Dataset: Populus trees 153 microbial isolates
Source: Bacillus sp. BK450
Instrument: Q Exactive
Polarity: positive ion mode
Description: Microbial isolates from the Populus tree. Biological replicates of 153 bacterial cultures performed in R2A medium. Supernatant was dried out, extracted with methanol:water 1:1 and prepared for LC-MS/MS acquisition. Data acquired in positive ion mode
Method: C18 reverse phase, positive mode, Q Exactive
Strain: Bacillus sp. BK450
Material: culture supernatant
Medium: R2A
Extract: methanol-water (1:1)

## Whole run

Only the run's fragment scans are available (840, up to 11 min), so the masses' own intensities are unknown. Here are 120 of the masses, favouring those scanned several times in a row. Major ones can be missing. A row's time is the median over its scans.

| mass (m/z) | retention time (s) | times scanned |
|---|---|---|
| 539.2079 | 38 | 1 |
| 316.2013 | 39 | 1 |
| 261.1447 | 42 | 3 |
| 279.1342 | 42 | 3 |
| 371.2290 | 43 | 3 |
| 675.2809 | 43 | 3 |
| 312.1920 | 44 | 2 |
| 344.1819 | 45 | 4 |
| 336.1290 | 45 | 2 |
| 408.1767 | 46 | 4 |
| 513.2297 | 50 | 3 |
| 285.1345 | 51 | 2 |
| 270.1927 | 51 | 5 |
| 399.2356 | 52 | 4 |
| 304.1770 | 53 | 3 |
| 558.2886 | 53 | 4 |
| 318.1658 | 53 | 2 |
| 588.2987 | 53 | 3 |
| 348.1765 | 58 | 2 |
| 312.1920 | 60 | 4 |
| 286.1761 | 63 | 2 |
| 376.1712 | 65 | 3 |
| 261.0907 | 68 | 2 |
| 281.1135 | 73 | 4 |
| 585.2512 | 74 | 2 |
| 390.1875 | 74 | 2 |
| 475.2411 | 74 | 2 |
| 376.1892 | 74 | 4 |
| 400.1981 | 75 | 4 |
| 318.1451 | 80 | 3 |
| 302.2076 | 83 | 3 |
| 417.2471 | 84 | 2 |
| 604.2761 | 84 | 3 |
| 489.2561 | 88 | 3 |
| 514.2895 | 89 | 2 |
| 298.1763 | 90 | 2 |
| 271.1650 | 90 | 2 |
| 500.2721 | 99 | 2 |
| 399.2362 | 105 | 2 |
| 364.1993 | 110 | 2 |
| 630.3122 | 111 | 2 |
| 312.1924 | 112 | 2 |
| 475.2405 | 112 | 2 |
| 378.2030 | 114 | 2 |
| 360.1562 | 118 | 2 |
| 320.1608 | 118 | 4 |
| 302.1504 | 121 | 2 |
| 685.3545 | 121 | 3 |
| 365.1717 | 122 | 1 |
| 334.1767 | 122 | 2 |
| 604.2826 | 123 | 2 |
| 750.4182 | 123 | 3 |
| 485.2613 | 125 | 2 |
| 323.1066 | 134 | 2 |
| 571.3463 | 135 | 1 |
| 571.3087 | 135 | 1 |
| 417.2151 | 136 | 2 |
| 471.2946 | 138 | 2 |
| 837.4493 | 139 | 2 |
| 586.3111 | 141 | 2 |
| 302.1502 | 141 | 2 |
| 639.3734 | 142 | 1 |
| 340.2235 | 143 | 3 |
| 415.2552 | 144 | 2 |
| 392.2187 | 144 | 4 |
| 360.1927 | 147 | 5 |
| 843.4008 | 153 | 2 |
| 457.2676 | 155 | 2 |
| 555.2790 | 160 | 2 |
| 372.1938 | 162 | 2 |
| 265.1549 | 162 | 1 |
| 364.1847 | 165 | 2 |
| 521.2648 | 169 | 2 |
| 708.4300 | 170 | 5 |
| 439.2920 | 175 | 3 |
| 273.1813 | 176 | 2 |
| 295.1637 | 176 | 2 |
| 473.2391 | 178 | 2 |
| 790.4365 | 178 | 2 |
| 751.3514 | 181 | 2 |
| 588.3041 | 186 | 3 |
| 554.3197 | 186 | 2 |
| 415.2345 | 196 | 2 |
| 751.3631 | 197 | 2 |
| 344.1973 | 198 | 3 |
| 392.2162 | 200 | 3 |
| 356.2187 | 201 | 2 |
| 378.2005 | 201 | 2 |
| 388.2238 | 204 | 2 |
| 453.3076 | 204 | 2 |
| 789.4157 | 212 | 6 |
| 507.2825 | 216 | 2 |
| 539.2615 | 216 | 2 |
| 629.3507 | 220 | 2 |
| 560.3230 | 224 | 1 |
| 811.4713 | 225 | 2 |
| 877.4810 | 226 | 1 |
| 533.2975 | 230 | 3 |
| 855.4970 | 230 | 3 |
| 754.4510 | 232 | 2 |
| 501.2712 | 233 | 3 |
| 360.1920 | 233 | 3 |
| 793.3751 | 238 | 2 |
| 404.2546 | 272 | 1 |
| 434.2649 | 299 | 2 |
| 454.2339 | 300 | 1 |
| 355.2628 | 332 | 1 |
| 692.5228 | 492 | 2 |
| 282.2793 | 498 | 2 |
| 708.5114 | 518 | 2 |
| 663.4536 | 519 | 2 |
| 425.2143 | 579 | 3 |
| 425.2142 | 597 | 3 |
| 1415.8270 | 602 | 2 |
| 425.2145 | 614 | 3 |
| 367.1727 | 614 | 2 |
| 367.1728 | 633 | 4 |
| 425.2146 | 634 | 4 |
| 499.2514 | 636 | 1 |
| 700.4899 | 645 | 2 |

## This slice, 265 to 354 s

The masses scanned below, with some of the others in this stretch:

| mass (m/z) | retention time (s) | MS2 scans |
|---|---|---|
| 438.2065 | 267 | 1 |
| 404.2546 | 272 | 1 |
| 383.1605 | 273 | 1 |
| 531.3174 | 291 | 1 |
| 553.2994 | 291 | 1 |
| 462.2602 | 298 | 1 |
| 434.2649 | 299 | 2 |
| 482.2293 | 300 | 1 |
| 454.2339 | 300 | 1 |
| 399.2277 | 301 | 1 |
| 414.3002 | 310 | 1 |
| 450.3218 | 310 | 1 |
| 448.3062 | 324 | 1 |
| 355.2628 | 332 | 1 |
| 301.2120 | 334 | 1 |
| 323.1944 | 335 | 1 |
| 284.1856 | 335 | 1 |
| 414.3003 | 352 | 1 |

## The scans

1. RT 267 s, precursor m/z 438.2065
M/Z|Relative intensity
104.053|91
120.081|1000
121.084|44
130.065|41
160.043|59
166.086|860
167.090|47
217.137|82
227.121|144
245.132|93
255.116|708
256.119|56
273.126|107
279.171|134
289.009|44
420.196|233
[M+H]+ of C21H31N3O5S; probably N-formyl-methionyl-leucyl-phenylalanine, CSCCC(NC=O)C(=O)NC(CC(C)C)C(=O)NC(Cc1ccccc1)C(=O)O or a near isomer.
Peak formulas, by exact mass: m/z 420.196 C21H30N3O4S+ (loss of H2O); m/z 279.171 C15H23N2O3+; m/z 273.126 C12H21N2O3S+; m/z 227.121 C11H19N2OS+; m/z 217.137 C10H21N2OS+; m/z 166.086 C9H12NO2+; m/z 160.043 C6H10NO2S+; m/z 130.065 C9H8N+; m/z 104.053 C4H10NS+

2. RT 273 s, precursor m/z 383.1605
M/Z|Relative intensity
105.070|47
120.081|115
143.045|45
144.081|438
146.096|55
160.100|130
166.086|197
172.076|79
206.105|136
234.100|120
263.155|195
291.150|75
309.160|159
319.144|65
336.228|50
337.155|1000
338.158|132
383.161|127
C21H23N2O5+; most likely C21H22N2O5 as [M+H]+. No structure assigned. Class: Carboxylic acids and derivatives.
Peak formulas, by exact mass: m/z 383.161 precursor; m/z 337.155 C20H21N2O3+ (loss of CH2O2); m/z 319.144 C20H19N2O2+ (loss of CH2O2 + H2O); m/z 309.160 C19H21N2O2+ (loss of C2H2O3); m/z 291.150 C19H19N2O+ (loss of C2H4O4); m/z 263.155 C18H19N2+; m/z 234.100 C12H14N2O3+•; m/z 206.105 C11H14N2O2+•; m/z 172.076 C11H10NO+; m/z 166.086 C9H12NO2+; m/z 160.100 C10H12N2+•; m/z 146.096 C10H12N+; m/z 144.081 C10H10N+; m/z 143.045 C5H7N2O3+; m/z 105.070 C8H9+

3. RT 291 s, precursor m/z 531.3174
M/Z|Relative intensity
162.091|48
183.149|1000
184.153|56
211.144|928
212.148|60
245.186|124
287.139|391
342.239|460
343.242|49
C28H43N4O6+; most likely C28H42N4O6 as [M+H]+. No structure assigned.
Peak formulas, by exact mass: m/z 342.239 C17H32N3O4+; m/z 287.139 C16H19N2O3+; m/z 245.186 C12H25N2O3+; m/z 211.144 C11H19N2O2+; m/z 183.149 C10H19N2O+; m/z 162.091 C10H12NO+

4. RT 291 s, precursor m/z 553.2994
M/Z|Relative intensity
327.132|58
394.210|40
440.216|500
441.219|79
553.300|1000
Elutes with scan 3, and together they fit one molecule, C28H42N4O6, as [M+H]+ there and [M+Na]+ here. So this ion is probably C28H42N4NaO6+.
Peak formulas, by exact mass: m/z 553.300 precursor; m/z 440.216 C22H31N3NaO5+; m/z 394.210 C21H29N3NaO3+; m/z 327.132 C16H20N2NaO4+

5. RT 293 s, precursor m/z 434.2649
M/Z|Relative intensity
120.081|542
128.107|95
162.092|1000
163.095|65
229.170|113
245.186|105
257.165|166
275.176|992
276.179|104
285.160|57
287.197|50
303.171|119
C23H36N3O5+; most likely C23H35N3O5 as [M+H]+. No structure assigned.
Peak formulas, by exact mass: m/z 303.171 C17H23N2O3+; m/z 287.197 C14H27N2O4+; m/z 285.160 C17H21N2O2+; m/z 275.176 C16H23N2O2+; m/z 257.165 C16H21N2O+; m/z 245.186 C12H25N2O3+; m/z 229.170 C15H21N2+; m/z 162.092 C10H12NO+; m/z 128.107 C7H14NO+

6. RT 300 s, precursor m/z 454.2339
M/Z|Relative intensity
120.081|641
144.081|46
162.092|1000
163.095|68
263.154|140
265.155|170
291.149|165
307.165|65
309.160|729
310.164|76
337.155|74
C25H32N3O5+; most likely C25H31N3O5 as [M+H]+. No structure assigned.
Peak formulas, by exact mass: m/z 337.155 C20H21N2O3+; m/z 309.160 C19H21N2O2+; m/z 307.165 C16H23N2O4+; m/z 291.149 C19H19N2O+; m/z 265.155 C14H21N2O3+; m/z 263.154 C18H19N2+; m/z 162.092 C10H12NO+; m/z 144.081 C10H10N+
Structure candidates for C25H31N3O5 [M+H]+, most likely first: CC(C)C(NC(=O)C(Cc1ccccc1)NC(=O)C(Cc1ccccc1)NCC=O)C(=O)O (in silico) (0.13); CC(=O)NC(Cc1ccccc1)C(=O)NC(Cc1ccccc1)C(=O)NC(C(=O)O)C(C)C (in silico) (0.04); not listed (0.83)

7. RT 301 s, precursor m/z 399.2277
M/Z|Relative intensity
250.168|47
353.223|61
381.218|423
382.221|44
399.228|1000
C23H31N2O4+; most likely C23H30N2O4 as [M+H]+. No structure assigned.
Peak formulas, by exact mass: m/z 399.228 precursor; m/z 381.218 C23H29N2O3+ (loss of H2O); m/z 353.223 C22H29N2O2+ (loss of CH2O2); m/z 250.168 C14H22N2O2+•

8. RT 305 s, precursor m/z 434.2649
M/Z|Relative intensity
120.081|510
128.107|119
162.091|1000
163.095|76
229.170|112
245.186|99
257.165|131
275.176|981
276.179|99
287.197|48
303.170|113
C23H36N3O5+; most likely C23H35N3O5 as [M+H]+. No structure assigned.
Peak formulas, by exact mass: m/z 303.170 C17H23N2O3+; m/z 287.197 C14H27N2O4+; m/z 275.176 C16H23N2O2+; m/z 257.165 C16H21N2O+; m/z 245.186 C12H25N2O3+; m/z 229.170 C15H21N2+; m/z 162.091 C10H12NO+; m/z 128.107 C7H14NO+

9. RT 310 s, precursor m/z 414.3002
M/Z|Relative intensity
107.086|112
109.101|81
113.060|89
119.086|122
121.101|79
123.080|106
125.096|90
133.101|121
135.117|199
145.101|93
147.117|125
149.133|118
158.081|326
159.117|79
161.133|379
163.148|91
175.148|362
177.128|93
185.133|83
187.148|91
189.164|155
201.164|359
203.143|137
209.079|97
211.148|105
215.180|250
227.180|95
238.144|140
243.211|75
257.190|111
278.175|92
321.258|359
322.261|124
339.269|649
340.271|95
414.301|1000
Composition C26H40NO3+; not identified further. Class: Steroids and steroid derivatives.
Peak formulas, by exact mass: m/z 414.301 precursor; m/z 339.269 C24H35O+ (loss of C2H5NO2); m/z 321.258 C24H33+ (loss of C2H7NO3); m/z 278.175 C16H24NO3+; m/z 257.190 C18H25O+; m/z 243.211 C18H27+; m/z 238.144 C13H20NO3+; m/z 227.180 C17H23+; m/z 215.180 C16H23+; m/z 211.148 C16H19+; m/z 203.143 C14H19O+; m/z 201.164 C15H21+; m/z 189.164 C14H21+; m/z 187.148 C14H19+; m/z 185.133 C14H17+; m/z 177.128 C12H17O+; m/z 175.148 C13H19+; m/z 163.148 C12H19+; m/z 161.133 C12H17+; m/z 159.117 C12H15+; m/z 158.081 C7H12NO3+; m/z 149.133 C11H17+; m/z 147.117 C11H15+; m/z 145.101 C11H13+; m/z 135.117 C10H15+; m/z 133.101 C10H13+; m/z 125.096 C8H13O+; m/z 123.080 C8H11O+; m/z 121.101 C9H13+; m/z 119.086 C9H11+; m/z 113.060 C6H9O2+; m/z 109.101 C8H13+; m/z 107.086 C8H11+

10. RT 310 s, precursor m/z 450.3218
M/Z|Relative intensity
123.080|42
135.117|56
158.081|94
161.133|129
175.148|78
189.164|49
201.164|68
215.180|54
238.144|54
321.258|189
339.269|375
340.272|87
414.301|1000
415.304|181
Glycoursodeoxycholic acid, CC(CCC(=O)NCC(=O)O)C1CCC2C3C(O)CC4CC(O)CCC4(C)C3CCC12C or a close isomer (C26H43NO5, [M+H]+).
Peak formulas, by exact mass: m/z 414.301 C26H40NO3+ (loss of 2 H2O); m/z 339.269 C24H35O+; m/z 321.258 C24H33+; m/z 238.144 C13H20NO3+; m/z 215.180 C16H23+; m/z 201.164 C15H21+; m/z 189.164 C14H21+; m/z 175.148 C13H19+; m/z 161.133 C12H17+; m/z 158.081 C7H12NO3+; m/z 135.117 C10H15+; m/z 123.080 C8H11O+

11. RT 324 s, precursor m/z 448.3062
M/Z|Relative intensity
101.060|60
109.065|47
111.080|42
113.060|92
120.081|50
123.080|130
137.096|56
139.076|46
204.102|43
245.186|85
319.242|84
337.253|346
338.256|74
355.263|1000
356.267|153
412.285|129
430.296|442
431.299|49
Tentative composition C26H42NO5+.
Peak formulas, by exact mass: m/z 430.296 C26H40NO4+ (loss of H2O); m/z 412.285 C26H38NO3+ (loss of 2 H2O); m/z 355.263 C24H35O2+ (loss of C2H7NO3); m/z 337.253 C24H33O+; m/z 319.242 C24H31+; m/z 204.102 C12H14NO2+; m/z 139.076 C8H11O2+; m/z 137.096 C9H13O+; m/z 123.080 C8H11O+; m/z 113.060 C6H9O2+; m/z 111.080 C7H11O+; m/z 109.065 C7H9O+; m/z 101.060 C5H9O2+

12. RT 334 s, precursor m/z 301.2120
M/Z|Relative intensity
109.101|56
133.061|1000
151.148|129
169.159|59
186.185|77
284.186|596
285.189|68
C15H29N2O4+; most likely C15H28N2O4 as [M+H]+. No structure assigned. Class: Carboxylic acids and derivatives.
Peak formulas, by exact mass: m/z 284.186 C15H26NO4+ (loss of NH3); m/z 186.185 C11H24NO+; m/z 169.159 C11H21O+; m/z 151.148 C11H19+; m/z 133.061 C4H9N2O3+; m/z 109.101 C8H13+

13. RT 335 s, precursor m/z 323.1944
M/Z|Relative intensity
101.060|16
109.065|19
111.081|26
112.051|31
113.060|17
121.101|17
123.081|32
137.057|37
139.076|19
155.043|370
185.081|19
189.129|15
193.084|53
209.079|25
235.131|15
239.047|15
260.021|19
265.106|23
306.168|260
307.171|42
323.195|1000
Elutes with scan 12, and the two masses fit one molecule, C15H28N2O4, as [M+H]+ there and [M+Na]+ here. So this ion is probably C15H28N2NaO4+.
Peak formulas, by exact mass: m/z 323.195 precursor; m/z 306.168 C15H25NNaO4+ (loss of NH3); m/z 235.131 C12H20NaO3+ (loss of C3H8N2O); m/z 209.079 C9H14NaO4+; m/z 193.084 C9H14NaO3+; m/z 185.081 C9H13O4+; m/z 155.043 C4H8N2NaO3+; m/z 139.076 C8H11O2+; m/z 137.057 C6H10NaO2+; m/z 123.081 C8H11O+; m/z 121.101 C9H13+; m/z 113.060 C6H9O2+; m/z 111.081 C7H11O+; m/z 109.065 C7H9O+; m/z 101.060 C5H9O2+

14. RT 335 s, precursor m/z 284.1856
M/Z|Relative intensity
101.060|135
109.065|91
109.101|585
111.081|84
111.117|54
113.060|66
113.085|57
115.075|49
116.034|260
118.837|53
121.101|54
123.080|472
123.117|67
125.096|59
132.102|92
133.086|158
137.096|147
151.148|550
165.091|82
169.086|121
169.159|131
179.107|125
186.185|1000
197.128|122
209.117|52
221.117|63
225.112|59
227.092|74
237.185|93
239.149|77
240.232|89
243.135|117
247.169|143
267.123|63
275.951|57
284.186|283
Elutes with scan 12, and together they fit one molecule, C15H28N2O4, as [M+H]+ there and [M+H-NH3]+ here. The ion is then C15H26NO4+.
Peak formulas, by exact mass: m/z 284.186 precursor; m/z 225.112 C12H17O4+ (loss of C3H9N); m/z 221.117 C13H17O3+; m/z 209.117 C12H17O3+ (loss of C3H9NO); m/z 186.185 C11H24NO+ (loss of C4H2O3); m/z 179.107 C11H15O2+; m/z 169.159 C11H21O+; m/z 169.086 C9H13O3+; m/z 165.091 C10H13O2+; m/z 151.148 C11H19+; m/z 137.096 C9H13O+; m/z 132.102 C6H14NO2+; m/z 125.096 C8H13O+; m/z 123.117 C9H15+; m/z 123.080 C8H11O+; m/z 121.101 C9H13+; m/z 116.034 C4H6NO3+; m/z 115.075 C6H11O2+; m/z 113.060 C6H9O2+; m/z 111.117 C8H15+; m/z 111.081 C7H11O+; m/z 109.101 C8H13+; m/z 109.065 C7H9O+; m/z 101.060 C5H9O2+

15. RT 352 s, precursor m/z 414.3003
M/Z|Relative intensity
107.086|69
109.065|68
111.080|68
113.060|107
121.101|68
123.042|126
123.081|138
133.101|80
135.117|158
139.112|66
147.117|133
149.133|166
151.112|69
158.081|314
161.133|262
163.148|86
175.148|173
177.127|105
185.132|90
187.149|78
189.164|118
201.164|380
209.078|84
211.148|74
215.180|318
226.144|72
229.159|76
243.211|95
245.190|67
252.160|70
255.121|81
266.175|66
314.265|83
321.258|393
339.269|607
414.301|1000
Glycoursodeoxycholic acid, CC(CCC(=O)NCC(=O)O)C1CCC2C3C(O)CC4CC(O)CCC4(C)C3CCC12C or a close isomer (C26H43NO5, [M+H-2H2O]+). Class: Steroids and steroid derivatives.
Peak formulas, by exact mass: m/z 414.301 precursor; m/z 339.269 C24H35O+ (loss of C2H5NO2); m/z 321.258 C24H33+ (loss of C2H7NO3); m/z 266.175 C15H24NO3+; m/z 252.160 C14H22NO3+; m/z 245.190 C17H25O+; m/z 243.211 C18H27+; m/z 229.159 C16H21O+; m/z 226.144 C12H20NO3+; m/z 215.180 C16H23+; m/z 211.148 C16H19+; m/z 201.164 C15H21+; m/z 189.164 C14H21+; m/z 187.149 C14H19+; m/z 185.132 C14H17+; m/z 177.127 C12H17O+; m/z 175.148 C13H19+; m/z 163.148 C12H19+; m/z 161.133 C12H17+; m/z 158.081 C7H12NO3+; m/z 151.112 C10H15O+; m/z 149.133 C11H17+; m/z 147.117 C11H15+; m/z 139.112 C9H15O+; m/z 135.117 C10H15+; m/z 133.101 C10H13+; m/z 123.081 C8H11O+; m/z 121.101 C9H13+; m/z 113.060 C6H9O2+; m/z 111.080 C7H11O+; m/z 109.065 C7H9O+; m/z 107.086 C8H11+
Structure candidates, most likely first: Glycoursodeoxycholic acid, CC(CCC(=O)NCC(=O)O)C1CCC2C3C(O)CC4CC(O)CCC4(C)C3CCC12C as [M+H-2H2O]+ (0.44); Glycohyodeoxycholic acid, CC(CCC(=O)NCC(=O)O)C1CCC2C3CC(O)C4CC(O)CCC4(C)C3CCC12C as [M+H-2H2O]+ (0.15); CC(CCC(=O)NCC(=O)O)C1CCC2C3CC=C4CC(O)CCC4(C)C3CCC12C as [M+H-H2O]+ (0.07); glycodeoxycholic acid, CC(CCC(=O)NCC(=O)O)C1CCC2C3CCC4CC(O)CCC4(C)C3CC(O)C12C as [M+H-2H2O]+ (0.05); not listed (0.29)

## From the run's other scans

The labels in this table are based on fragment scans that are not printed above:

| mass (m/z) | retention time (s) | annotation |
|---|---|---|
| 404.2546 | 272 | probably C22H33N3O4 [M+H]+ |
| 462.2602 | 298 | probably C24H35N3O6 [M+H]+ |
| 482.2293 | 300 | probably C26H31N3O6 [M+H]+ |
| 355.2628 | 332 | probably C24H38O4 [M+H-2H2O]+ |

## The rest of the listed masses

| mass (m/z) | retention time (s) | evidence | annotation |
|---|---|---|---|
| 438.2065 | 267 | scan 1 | likely N-formyl-methionyl-leucyl-phenylalanine or an isomer, C21H31N3O5S [M+H]+ |
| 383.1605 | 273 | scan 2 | probably C21H22N2O5 [M+H]+ |
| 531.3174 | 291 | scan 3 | probably C28H42N4O6 [M+H]+ |
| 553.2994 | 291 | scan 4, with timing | probably [M+Na]+ of the molecule that gives 531.3174 (C28H42N4O6) |
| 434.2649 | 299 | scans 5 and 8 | probably C23H35N3O5 [M+H]+ |
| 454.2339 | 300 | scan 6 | probably C25H31N3O5 [M+H]+ |
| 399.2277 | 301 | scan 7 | probably C23H30N2O4 [M+H]+ |
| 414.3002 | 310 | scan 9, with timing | probably [M+H-2H2O]+ of the molecule that gives 450.3218 (Glycoursodeoxycholic acid or an isomer) |
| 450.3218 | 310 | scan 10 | Glycoursodeoxycholic acid or an isomer, C26H43NO5 [M+H]+ |
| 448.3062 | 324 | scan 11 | tentatively C26H42NO5+ |
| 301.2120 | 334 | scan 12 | probably C15H28N2O4 [M+H]+ |
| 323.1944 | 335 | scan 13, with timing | probably [M+Na]+ of the molecule that gives 301.2120 (C15H28N2O4) |
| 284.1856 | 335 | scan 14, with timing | probably [M+H-NH3]+ of the molecule that gives 301.2120 (C15H28N2O4) |
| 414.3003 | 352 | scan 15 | Glycoursodeoxycholic acid or an isomer, C26H43NO5 [M+H-2H2O]+ |

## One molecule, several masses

- At 291 s, 2 masses probably come from one molecule, C28H42N4O6: 531.3174 [M+H]+ and 553.2994 [M+Na]+.
- At 310 s, 2 masses probably come from one molecule, Glycoursodeoxycholic acid or an isomer (C26H43NO5): 450.3218 [M+H]+ and 414.3002 [M+H-2H2O]+.
- At 334 s, 3 masses probably come from one molecule, C15H28N2O4: 301.2120 [M+H]+, 323.1944 [M+Na]+ and 284.1856 [M+H-NH3]+.